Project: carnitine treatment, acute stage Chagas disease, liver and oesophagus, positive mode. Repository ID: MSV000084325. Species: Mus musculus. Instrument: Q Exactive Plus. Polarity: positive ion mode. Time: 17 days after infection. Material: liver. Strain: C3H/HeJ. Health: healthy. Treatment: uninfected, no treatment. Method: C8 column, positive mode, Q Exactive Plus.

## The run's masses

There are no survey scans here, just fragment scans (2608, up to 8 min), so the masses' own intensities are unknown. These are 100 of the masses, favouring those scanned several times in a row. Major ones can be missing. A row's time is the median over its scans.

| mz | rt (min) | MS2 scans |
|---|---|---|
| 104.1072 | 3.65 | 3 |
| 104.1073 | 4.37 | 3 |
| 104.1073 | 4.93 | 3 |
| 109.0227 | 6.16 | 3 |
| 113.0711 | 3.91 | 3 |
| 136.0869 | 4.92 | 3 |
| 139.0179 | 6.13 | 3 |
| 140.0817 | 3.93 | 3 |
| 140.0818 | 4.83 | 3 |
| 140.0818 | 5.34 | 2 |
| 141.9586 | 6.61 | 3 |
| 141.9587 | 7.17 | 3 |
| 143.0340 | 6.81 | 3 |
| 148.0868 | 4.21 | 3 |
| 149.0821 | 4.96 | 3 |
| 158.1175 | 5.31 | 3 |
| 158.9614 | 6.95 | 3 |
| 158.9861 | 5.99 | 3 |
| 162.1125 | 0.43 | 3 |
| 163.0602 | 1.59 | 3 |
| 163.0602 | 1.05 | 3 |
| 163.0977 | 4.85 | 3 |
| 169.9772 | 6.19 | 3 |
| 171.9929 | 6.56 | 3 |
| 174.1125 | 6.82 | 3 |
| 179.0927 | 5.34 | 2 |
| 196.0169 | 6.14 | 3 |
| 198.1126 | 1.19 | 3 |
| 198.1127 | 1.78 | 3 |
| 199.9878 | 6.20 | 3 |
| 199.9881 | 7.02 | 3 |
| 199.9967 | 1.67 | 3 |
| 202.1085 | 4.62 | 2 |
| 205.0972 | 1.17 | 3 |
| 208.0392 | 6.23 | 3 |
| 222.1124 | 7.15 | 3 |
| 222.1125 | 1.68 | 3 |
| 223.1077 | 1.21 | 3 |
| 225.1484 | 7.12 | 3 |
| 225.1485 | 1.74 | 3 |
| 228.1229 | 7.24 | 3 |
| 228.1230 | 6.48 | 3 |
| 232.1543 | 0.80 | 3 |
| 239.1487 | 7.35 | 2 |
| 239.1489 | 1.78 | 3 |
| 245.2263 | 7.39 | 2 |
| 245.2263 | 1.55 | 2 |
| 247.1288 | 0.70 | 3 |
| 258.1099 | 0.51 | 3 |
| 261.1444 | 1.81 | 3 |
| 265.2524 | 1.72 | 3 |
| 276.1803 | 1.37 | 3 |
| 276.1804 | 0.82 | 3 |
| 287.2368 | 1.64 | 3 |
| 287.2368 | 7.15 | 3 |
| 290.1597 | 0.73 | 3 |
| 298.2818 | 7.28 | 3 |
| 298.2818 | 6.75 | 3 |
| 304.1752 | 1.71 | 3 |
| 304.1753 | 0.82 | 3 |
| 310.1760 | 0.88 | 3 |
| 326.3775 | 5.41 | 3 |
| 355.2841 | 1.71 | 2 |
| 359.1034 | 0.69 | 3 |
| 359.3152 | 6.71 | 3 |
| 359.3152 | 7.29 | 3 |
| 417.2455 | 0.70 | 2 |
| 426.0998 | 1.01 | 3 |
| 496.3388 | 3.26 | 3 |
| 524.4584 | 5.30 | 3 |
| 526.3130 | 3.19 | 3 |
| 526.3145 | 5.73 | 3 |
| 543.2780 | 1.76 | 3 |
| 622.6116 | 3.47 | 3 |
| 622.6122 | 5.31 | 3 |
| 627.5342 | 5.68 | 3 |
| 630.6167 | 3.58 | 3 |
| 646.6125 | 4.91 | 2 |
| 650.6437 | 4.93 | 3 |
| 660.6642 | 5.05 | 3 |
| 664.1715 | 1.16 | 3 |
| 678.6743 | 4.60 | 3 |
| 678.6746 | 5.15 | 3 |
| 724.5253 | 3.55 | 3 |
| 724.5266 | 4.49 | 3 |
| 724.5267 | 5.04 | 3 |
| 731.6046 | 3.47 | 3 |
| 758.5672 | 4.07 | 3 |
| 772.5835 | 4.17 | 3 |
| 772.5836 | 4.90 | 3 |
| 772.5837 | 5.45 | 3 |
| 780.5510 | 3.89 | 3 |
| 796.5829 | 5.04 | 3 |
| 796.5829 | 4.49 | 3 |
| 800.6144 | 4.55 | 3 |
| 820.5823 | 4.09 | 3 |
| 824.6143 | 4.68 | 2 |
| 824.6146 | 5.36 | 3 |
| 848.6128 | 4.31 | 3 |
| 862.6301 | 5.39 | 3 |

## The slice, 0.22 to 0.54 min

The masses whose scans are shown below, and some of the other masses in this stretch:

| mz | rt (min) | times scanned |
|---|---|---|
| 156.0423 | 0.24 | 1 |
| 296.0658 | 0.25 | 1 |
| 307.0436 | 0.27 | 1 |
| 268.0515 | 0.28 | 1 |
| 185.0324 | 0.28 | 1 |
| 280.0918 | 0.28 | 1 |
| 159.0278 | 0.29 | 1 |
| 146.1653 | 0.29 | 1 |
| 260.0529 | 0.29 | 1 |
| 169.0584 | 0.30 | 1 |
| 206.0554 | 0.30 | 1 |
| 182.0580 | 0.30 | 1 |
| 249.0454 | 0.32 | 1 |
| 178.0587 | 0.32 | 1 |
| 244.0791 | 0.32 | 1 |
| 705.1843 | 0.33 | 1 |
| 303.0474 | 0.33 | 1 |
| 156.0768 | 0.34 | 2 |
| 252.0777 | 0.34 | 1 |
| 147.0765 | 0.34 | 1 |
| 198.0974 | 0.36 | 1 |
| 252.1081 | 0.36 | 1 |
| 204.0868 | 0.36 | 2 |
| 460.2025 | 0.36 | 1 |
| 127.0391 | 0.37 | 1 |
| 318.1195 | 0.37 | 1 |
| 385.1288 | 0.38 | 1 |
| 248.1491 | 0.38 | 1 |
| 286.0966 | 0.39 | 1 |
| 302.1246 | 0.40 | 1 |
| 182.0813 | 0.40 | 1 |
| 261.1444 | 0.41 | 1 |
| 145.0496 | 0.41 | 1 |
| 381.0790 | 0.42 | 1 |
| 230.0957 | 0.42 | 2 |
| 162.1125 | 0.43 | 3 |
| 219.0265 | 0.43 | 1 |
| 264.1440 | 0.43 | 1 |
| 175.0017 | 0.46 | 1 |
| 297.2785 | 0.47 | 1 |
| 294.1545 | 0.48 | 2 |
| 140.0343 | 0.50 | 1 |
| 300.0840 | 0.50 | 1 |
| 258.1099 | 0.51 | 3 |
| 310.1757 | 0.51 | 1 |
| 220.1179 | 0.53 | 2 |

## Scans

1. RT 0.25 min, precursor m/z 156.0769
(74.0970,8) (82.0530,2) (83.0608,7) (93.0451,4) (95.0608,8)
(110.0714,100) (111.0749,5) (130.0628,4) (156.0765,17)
Level 2: histidine | C6H9N3O2 | [M+H]+ | NC(Cc1cnc[nH]1)C(=O)O. Compound class: Organic acids and derivatives > Carboxylic acids and derivatives.
Annotated peaks:
83.0608 = C4H7N2+ from *Cc1cnc[nH]1
93.0451 = C5H5N2+ (CH5NO2 lost)
95.0608 = C5H7N2+ (CH3NO2 lost)
110.0714 = C5H8N3+ histidine immonium
156.0765 = C6H10N3O2+ precursor

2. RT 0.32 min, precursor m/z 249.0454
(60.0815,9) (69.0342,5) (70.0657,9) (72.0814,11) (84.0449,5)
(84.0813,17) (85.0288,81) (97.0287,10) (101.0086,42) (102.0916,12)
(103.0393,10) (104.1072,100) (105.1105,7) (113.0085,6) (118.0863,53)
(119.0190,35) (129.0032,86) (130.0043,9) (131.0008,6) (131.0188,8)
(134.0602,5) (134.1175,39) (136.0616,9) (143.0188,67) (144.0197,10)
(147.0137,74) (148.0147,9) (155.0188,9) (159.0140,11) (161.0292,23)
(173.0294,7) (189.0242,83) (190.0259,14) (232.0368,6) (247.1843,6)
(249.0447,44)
Precursor loses C2H4O2 to 189.0242.

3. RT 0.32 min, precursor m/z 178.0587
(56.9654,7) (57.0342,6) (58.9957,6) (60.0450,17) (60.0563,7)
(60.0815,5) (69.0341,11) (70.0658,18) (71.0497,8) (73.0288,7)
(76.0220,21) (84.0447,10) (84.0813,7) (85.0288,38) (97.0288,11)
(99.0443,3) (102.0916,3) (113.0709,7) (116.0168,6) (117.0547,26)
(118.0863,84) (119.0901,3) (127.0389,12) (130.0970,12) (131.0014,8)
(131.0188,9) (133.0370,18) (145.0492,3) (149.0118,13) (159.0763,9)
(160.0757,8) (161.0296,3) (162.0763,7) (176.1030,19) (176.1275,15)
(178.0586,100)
Appears at about the same time as scan 1, and the two masses fit one molecule, C6H9N3O2, as [M+H]+ there and [M+Na]+ here. The ion is then C6H9N3NaO2+.

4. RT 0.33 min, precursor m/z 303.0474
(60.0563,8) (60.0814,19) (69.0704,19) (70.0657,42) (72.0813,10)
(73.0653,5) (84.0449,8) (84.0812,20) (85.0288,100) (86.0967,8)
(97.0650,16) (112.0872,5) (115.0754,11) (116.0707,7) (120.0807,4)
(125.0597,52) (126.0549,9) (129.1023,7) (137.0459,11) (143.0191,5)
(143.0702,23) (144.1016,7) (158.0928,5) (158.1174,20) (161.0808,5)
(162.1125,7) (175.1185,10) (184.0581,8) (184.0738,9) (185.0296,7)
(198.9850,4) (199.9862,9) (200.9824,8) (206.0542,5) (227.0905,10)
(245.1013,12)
Fragments with one fitting formula: 116.0707 C5H10NO2+, 97.0650 C6H9O+, 86.0967 C5H12N+, 85.0288 C4H5O2+, 84.0812 C5H10N+, 84.0449 C4H6NO+, 72.0813 C4H10N+, 70.0657 C4H8N+, 69.0704 C5H9+, 60.0814 C3H10N+. Often a marker: 85.0288 (the acylcarnitine marker), 84.0812 (lysine or pipecolate immonium), 70.0657 (proline immonium); isomers are possible.

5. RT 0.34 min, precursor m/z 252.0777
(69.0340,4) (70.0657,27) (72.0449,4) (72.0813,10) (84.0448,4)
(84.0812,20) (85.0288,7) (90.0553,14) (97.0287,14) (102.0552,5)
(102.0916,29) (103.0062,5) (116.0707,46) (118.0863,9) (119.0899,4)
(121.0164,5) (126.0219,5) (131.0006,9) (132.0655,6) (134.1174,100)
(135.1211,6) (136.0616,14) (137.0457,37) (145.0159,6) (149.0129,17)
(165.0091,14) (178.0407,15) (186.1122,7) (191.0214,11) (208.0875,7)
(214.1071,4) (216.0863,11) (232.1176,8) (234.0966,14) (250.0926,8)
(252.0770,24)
Ion formula C9H15N3NaO2S+; adduct and structure open. (p = 0.97). Likely class: Carboxylic acids and derivatives. This ion alone may not settle the call.
Annotated peaks:
70.0657 = C4H8N+
72.0449 = C3H6NO+
72.0813 = C4H10N+
84.0448 = C4H6NO+
84.0812 = C5H10N+
85.0288 = C4H5O2+
90.0553 = C3H8NO2+
97.0287 = C5H5O2+
102.0552 = C4H8NO2+
102.0916 = C5H12NO+
116.0707 = C5H10NO2+
118.0863 = C5H12NO2+
165.0091 = C5H6N2NaOS+ (C4H9NO lost)
178.0407 = C6H9N3NaS+ (C3H6O2 lost)
208.0875 = C8H15N3NaS+ (CO2 lost)
252.0770 = C9H15N3NaO2S+ precursor

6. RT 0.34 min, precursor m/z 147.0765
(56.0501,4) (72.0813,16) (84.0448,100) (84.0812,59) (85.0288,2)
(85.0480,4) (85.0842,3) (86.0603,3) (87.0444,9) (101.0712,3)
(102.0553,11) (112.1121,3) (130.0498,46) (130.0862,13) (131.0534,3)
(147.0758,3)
[M+H]+ of C5H10N2O3, probably Glutamine, NC(=O)CCC(N)C(=O)O. (p = 0.89). Likely class: Carboxylic acids and derivatives.
Candidates for C5H10N2O3 [M+H]+, with the chance of each:
Glutamine, NC(=O)CCC(N)C(=O)O 89%
none of these 11%
Annotated peaks:
72.0813 = C4H10N+ (CHNO3 lost)
84.0448 = C4H6NO+ (CH5NO2 lost)
87.0444 = C4H7O2+ (CH4N2O lost)
102.0553 = C4H8NO2+ (CH3NO lost)
130.0498 = C5H8NO3+ (NH3 lost)
147.0758 = C5H11N2O3+ precursor

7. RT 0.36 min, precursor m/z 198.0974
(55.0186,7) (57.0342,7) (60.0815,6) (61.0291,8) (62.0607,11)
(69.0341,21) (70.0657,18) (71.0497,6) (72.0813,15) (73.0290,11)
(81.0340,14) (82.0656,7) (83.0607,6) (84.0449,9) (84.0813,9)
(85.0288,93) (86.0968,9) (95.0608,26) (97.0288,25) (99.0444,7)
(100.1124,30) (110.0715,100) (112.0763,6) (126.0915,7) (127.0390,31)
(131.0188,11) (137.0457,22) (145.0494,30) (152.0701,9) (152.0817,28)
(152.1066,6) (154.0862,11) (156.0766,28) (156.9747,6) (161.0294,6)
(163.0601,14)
Best ion formula, uncertain: C6H16NO6+. (p = 0.71).
Annotated peaks:
55.0186 = C3H3O+
57.0342 = C3H5O+
61.0291 = C2H5O2+
69.0341 = C4H5O+
71.0497 = C4H7O+
73.0290 = C3H5O2+
81.0340 = C5H5O+
85.0288 = C4H5O2+
97.0288 = C5H5O2+
99.0444 = C5H7O2+
127.0390 = C6H7O3+
145.0494 = C6H9O4+ (2 H2O + NH3 lost)
163.0601 = C6H11O5+ (H2O + NH3 lost)

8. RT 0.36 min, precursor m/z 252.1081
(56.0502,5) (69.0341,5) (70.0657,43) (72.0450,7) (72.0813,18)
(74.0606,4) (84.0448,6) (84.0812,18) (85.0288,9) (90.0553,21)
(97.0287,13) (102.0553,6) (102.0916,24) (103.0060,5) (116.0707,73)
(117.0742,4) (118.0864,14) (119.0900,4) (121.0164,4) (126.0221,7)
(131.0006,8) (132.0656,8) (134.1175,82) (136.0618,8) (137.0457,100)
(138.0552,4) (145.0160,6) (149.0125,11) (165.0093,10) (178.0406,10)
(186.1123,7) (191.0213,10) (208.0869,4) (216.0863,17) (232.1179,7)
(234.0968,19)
Best ion formula, uncertain: C10H14N5O3+. A better scan would help confirm this. (p = 0.59).
Candidates for C10H13N5O3 [M+H]+, with the chance of each:
Deoxyadenosine, Nc1ncnc2c1ncn2C1CC(O)C(CO)O1 32%
none of these 68%
Annotated peaks:
56.0502 = C3H6N+
69.0341 = C4H5O+
70.0657 = C4H8N+
72.0450 = C3H6NO+
72.0813 = C4H10N+
84.0448 = C4H6NO+
84.0812 = C5H10N+
85.0288 = C4H5O2+
90.0553 = C3H8NO2+
97.0287 = C5H5O2+
102.0553 = C4H8NO2+
116.0707 = C5H10NO2+
132.0656 = C5H10NO3+
136.0618 = C5H6N5+
137.0457 = C5H5N4O+

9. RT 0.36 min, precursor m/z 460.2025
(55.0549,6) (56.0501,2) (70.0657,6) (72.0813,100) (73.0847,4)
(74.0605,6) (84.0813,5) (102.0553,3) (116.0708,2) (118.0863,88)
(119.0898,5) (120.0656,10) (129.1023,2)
Fragments with one fitting formula: 120.0656 C4H10NO3+, 118.0863 C5H12NO2+, 74.0605 C3H8NO+, 72.0813 C4H10N+, 70.0657 C4H8N+, 55.0549 C4H7+. Candidate ion formulas, none certain: C17H34NO13+, score 0.78.

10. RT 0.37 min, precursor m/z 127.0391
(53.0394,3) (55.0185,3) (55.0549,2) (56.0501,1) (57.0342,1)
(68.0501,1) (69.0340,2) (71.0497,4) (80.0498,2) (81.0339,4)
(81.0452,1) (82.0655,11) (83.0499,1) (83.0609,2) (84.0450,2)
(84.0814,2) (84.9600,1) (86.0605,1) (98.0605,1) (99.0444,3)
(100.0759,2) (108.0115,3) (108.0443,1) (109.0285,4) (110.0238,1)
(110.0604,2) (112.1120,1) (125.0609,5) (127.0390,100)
Precursor loses H2O to 109.0285, CO to 99.0444, CH2O2 to 81.0339, C2H2O3 to 53.0394. Fragments with one fitting formula: 99.0444 C5H7O2+, 83.0499 C5H7O+, 81.0452 C4H5N2+, 81.0339 C5H5O+, 71.0497 C4H7O+, 69.0340 C4H5O+, 57.0342 C3H5O+, 55.0549 C4H7+, 55.0185 C3H3O+, 53.0394 C4H5+.

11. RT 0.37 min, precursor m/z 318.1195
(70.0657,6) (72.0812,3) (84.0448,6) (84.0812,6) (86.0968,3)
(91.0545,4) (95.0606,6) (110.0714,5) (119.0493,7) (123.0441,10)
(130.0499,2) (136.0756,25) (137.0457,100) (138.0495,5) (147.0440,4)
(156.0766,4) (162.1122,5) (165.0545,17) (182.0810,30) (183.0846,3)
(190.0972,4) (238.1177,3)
Fragments with one fitting formula: 95.0606 C5H7N2+, 84.0812 C5H10N+, 84.0448 C4H6NO+, 70.0657 C4H8N+. Candidate ion formulas, none certain: C14H16N5O4+, score 0.40.

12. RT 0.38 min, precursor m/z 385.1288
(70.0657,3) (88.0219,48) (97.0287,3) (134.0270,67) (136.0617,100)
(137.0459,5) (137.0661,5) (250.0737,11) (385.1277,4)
S-adenosylhomocysteine, C14H20N6O5S, [M+H]+, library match (level 2). SMILES Nc1ncnc2c1ncn2C1OC(CSCCC(N)C(=O)O)C(O)C1O. Belongs to Nucleosides, nucleotides, and analogues / 5-deoxyribonucleosides.
Annotated peaks:
88.0219 = C3H6NS+
97.0287 = C5H5O2+
134.0270 = C4H8NO2S+ from *SCCC(N)C(=O)O
136.0617 = C5H6N5+ protonated adenine
137.0459 = C5H5N4O+
385.1277 = C14H21N6O5S+ precursor

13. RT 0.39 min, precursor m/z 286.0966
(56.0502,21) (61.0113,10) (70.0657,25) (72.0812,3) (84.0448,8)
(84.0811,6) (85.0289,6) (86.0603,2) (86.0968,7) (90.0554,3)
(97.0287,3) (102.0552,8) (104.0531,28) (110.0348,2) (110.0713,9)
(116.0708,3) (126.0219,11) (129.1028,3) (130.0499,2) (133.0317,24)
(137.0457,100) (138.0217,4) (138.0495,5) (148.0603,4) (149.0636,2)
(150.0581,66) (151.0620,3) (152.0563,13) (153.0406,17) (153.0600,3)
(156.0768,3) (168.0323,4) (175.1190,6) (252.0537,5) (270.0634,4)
Fragments with one fitting formula: 110.0713 C5H8N3+, 102.0552 C4H8NO2+, 86.0968 C5H12N+, 85.0289 C4H5O2+, 84.0811 C5H10N+, 84.0448 C4H6NO+, 70.0657 C4H8N+, 56.0502 C3H6N+. Often a marker: 70.0657 (proline immonium); isomers are possible. Candidate ion formulas, none certain: C10H16N5O3S+, score 0.40.

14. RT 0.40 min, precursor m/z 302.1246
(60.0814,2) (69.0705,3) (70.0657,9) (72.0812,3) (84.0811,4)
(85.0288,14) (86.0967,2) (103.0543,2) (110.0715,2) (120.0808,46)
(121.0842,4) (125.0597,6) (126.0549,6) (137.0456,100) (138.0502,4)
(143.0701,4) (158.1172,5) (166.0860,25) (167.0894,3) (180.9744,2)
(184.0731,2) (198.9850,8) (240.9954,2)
Fragments with one fitting formula: 120.0808 C8H10N+, 85.0288 C4H5O2+, 70.0657 C4H8N+. Often a marker: 120.0808 (phenylalanine immonium); isomers are possible. Candidate ion formulas, none certain: C14H24NO2S2+, score 0.10.

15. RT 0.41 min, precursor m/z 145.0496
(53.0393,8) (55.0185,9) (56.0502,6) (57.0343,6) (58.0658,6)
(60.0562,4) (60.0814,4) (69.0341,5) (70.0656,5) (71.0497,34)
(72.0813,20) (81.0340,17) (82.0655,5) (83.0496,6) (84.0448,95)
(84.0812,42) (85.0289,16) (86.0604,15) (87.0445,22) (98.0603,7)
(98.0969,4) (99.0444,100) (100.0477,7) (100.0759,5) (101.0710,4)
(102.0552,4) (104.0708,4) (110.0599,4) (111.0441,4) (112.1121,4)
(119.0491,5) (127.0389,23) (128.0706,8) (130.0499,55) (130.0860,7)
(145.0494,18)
Precursor loses H2O to 127.0389, CH2O2 to 99.0444, CH2O2 + H2O to 81.0340, C2H2O3 to 71.0497. Fragments with one fitting formula: 99.0444 C5H7O2+, 87.0445 C4H7O2+, 85.0289 C4H5O2+, 84.0448 C4H6NO+, 83.0496 C5H7O+, 82.0655 C5H8N+, 81.0340 C5H5O+, 71.0497 C4H7O+, 57.0343 C3H5O+, 55.0185 C3H3O+, 53.0393 C4H5+. Often a marker: 85.0289 (the acylcarnitine marker), 84.0448 (glutamate or glutamine fragment); isomers are possible.

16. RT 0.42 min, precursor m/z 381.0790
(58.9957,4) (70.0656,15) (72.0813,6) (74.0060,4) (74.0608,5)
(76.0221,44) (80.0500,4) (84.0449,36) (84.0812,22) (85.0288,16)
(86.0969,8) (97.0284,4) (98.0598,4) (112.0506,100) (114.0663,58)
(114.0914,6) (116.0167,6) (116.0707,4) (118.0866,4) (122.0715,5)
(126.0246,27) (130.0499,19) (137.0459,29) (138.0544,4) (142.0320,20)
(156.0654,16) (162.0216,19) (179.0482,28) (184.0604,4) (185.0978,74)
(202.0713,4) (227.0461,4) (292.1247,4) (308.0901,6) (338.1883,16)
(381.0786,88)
Fragments with one fitting formula: 130.0499 C5H8NO3+, 114.0663 C4H8N3O+, 112.0506 C4H6N3O+, 86.0969 C5H12N+, 85.0288 C4H5O2+, 84.0812 C5H10N+, 84.0449 C4H6NO+, 72.0813 C4H10N+, 70.0656 C4H8N+. Often a marker: 84.0812 (lysine or pipecolate immonium), 84.0449 (glutamate or glutamine fragment); isomers are possible. Candidate ion formulas, none certain: C14H17N6O3S2+, score 0.13.

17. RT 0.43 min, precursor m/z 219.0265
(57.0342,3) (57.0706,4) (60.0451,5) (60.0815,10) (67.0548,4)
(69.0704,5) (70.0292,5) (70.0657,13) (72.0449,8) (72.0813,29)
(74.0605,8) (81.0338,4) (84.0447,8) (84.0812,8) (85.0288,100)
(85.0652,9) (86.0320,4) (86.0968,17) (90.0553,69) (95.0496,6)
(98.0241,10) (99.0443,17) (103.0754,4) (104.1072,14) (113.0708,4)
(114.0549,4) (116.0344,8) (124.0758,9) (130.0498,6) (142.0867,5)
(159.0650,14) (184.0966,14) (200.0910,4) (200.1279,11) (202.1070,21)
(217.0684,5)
Fragments with one fitting formula: 130.0498 C5H8NO3+, 116.0344 C4H6NO3+, 99.0443 C5H7O2+, 98.0241 C4H4NO2+, 95.0496 C6H7O+, 90.0553 C3H8NO2+, 85.0288 C4H5O2+, 84.0447 C4H6NO+, 74.0605 C3H8NO+, 72.0449 C3H6NO+, 70.0657 C4H8N+, 70.0292 C3H4NO+. Often a marker: 85.0288 (the acylcarnitine marker); isomers are possible.

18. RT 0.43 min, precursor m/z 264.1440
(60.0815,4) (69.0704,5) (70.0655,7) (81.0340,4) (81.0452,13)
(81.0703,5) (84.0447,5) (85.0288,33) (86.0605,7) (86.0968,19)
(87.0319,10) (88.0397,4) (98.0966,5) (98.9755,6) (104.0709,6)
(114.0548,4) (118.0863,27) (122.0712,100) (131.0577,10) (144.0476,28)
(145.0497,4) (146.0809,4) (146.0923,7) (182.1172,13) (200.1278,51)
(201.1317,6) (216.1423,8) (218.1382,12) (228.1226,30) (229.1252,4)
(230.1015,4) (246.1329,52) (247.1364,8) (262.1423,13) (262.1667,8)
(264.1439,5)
Best ion formula, uncertain: C11H22NO6+. (p = 0.69).
Annotated peaks:
69.0704 = C5H9+
70.0655 = C4H8N+
81.0703 = C6H9+
84.0447 = C4H6NO+
85.0288 = C4H5O2+
86.0605 = C4H8NO+
86.0968 = C5H12N+
88.0397 = C3H6NO2+
98.0966 = C6H12N+
104.0709 = C4H10NO2+
114.0548 = C5H8NO2+
118.0863 = C5H12NO2+
182.1172 = C10H16NO2+
200.1278 = C10H18NO3+ (CH2O2 + H2O lost)
218.1382 = C10H20NO4+ (CH2O2 lost)
228.1226 = C11H18NO4+ (2 H2O lost)
246.1329 = C11H20NO5+ (H2O lost)
264.1439 = C11H22NO6+ precursor

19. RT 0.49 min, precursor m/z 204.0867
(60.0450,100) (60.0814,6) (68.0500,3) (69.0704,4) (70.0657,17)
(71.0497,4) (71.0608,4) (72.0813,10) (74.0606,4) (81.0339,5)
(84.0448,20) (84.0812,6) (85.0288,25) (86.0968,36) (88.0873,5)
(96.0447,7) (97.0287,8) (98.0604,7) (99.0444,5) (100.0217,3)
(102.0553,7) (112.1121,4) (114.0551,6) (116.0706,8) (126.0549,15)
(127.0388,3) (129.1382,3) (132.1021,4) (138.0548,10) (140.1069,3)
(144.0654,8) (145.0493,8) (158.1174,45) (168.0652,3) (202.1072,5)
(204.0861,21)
Ion formula C8H14NO5+; adduct and structure open. (p = 0.99).
Candidates for C8H15NO6 [M+H-H2O]+, with the chance of each:
N-Acetyl-glucopyranosylamine, CC(=O)NC1OC(CO)C(O)C(O)C1O 15%
none of these 85%
Annotated peaks:
60.0450 = C2H6NO+
60.0814 = C3H10N+
69.0704 = C5H9+
70.0657 = C4H8N+
72.0813 = C4H10N+
74.0606 = C3H8NO+
81.0339 = C5H5O+
84.0448 = C4H6NO+
84.0812 = C5H10N+
85.0288 = C4H5O2+
86.0968 = C5H12N+
96.0447 = C5H6NO+
97.0287 = C5H5O2+
98.0604 = C5H8NO+
99.0444 = C5H7O2+
102.0553 = C4H8NO2+
114.0551 = C5H8NO2+ (C3H6O3 lost)
116.0706 = C5H10NO2+ (C3H4O3 lost)
126.0549 = C6H8NO2+ (C2H6O3 lost)
138.0548 = C7H8NO2+
144.0654 = C6H10NO3+ (C2H4O2 lost)
145.0493 = C6H9O4+ (C2H5NO lost)
204.0861 = C8H14NO5+ precursor

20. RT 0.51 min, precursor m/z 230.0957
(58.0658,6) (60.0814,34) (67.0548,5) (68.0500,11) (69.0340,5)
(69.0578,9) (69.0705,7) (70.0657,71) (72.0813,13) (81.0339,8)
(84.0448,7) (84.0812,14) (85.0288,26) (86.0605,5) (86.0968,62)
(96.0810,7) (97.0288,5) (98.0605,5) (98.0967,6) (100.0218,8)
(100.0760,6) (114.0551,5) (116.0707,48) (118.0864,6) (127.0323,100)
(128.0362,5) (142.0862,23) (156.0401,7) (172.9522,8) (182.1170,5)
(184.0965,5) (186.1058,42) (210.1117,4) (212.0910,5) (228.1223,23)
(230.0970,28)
Best ion formula, uncertain: C9H16N3O2S+. (p = 0.70).
Annotated peaks:
58.0658 = C3H8N+
60.0814 = C3H10N+
67.0548 = C5H7+
68.0500 = C4H6N+
69.0340 = C4H5O+
69.0705 = C5H9+
70.0657 = C4H8N+
72.0813 = C4H10N+
81.0339 = C5H5O+
84.0448 = C4H6NO+
84.0812 = C5H10N+
85.0288 = C4H5O2+
86.0605 = C4H8NO+
86.0968 = C5H12N+
96.0810 = C6H10N+
97.0288 = C5H5O2+
98.0605 = C5H8NO+
98.0967 = C6H12N+
100.0218 = C4H6NS+
100.0760 = C5H10NO+
114.0551 = C5H8NO2+
116.0707 = C5H10NO2+
118.0864 = C5H12NO2+
127.0323 = C5H7N2S+
142.0862 = C7H12NO2+ (C2H4N2S lost)
186.1058 = C8H16N3S+ (CO2 lost)
230.0970 = C9H16N3O2S+ precursor

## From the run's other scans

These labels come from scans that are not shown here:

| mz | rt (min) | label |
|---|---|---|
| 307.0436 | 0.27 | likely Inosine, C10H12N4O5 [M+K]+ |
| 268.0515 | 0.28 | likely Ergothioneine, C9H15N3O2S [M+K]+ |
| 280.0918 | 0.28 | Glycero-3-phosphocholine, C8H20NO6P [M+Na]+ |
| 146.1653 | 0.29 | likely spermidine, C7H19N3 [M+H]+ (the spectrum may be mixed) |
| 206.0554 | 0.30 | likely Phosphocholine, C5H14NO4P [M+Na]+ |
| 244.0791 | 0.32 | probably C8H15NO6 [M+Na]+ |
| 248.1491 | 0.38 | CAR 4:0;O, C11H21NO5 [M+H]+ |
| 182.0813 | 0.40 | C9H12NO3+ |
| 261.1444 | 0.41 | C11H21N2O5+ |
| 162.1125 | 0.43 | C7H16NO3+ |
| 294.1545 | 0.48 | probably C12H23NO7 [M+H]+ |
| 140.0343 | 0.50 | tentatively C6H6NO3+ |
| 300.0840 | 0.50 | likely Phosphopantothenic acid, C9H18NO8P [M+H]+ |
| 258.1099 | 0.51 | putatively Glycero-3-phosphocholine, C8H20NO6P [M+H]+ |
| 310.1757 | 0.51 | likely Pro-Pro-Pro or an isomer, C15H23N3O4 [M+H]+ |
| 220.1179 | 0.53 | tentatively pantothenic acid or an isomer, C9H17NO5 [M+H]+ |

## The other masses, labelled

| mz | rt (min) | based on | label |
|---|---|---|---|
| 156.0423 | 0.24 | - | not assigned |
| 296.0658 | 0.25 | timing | probably [M+K]+ of the molecule that gives 280.0918 (Glycero-3-phosphocholine) |
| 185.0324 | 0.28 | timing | probably [M+K]+ of the molecule that gives 147.0765 (likely Glutamine) |
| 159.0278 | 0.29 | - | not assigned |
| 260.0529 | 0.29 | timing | probably [M+K]+ of the molecule that gives 244.0791 (C8H15NO6) |
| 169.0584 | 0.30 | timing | probably [M+Na]+ of the molecule that gives 147.0765 (likely Glutamine) |
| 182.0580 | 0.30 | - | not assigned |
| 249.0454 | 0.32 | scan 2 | not assigned |
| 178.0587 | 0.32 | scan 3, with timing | probably [M+Na]+ of the molecule that gives 156.0768 (putatively histidine) |
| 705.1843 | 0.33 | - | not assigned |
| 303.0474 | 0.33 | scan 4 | not assigned |
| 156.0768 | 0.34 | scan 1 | putatively histidine, C6H9N3O2 [M+H]+ |
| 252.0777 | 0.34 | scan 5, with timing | probably [M+Na]+ of the molecule that gives 268.0515 (likely Ergothioneine) |
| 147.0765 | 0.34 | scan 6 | likely Glutamine, C5H10N2O3 [M+H]+ |
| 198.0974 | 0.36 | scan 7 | tentatively C6H16NO6+ |
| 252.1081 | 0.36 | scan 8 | tentatively C10H14N5O3+ |
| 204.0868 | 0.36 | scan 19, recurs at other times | C8H14NO5+ (perhaps background, or a peak's tail) |
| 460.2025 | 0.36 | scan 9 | not assigned |
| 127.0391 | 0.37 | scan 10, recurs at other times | not assigned (perhaps background, or a peak's tail) |
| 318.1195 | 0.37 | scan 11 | not assigned |
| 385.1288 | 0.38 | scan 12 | putatively S-adenosylhomocysteine, C14H20N6O5S [M+H]+ |
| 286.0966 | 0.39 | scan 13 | not assigned |
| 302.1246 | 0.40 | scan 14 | not assigned |
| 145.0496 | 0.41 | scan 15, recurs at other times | not assigned (perhaps background, or a peak's tail) |
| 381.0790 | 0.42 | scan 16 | not assigned |
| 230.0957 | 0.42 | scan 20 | tentatively C9H16N3O2S+ |
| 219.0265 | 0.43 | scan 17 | not assigned |
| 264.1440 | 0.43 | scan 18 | tentatively C11H22NO6+ |
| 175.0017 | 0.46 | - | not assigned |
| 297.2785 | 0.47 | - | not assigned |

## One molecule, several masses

- At 0.28 min, 2 masses probably come from one molecule, likely Ergothioneine (C9H15N3O2S): 268.0515 [M+K]+ and 252.0777 [M+Na]+.
- At 0.28 min, 2 masses probably come from one molecule, Glycero-3-phosphocholine (C8H20NO6P): 280.0918 [M+Na]+ and 296.0658 [M+K]+.
- At 0.32 min, 2 masses probably come from one molecule, C8H15NO6: 244.0791 [M+Na]+ and 260.0529 [M+K]+.
- At 0.34 min, 2 masses probably come from one molecule, putatively histidine (C6H9N3O2): 156.0768 [M+H]+ and 178.0587 [M+Na]+.
- At 0.34 min, 3 masses probably come from one molecule, likely Glutamine (C5H10N2O3): 147.0765 [M+H]+, 169.0584 [M+Na]+ and 185.0324 [M+K]+.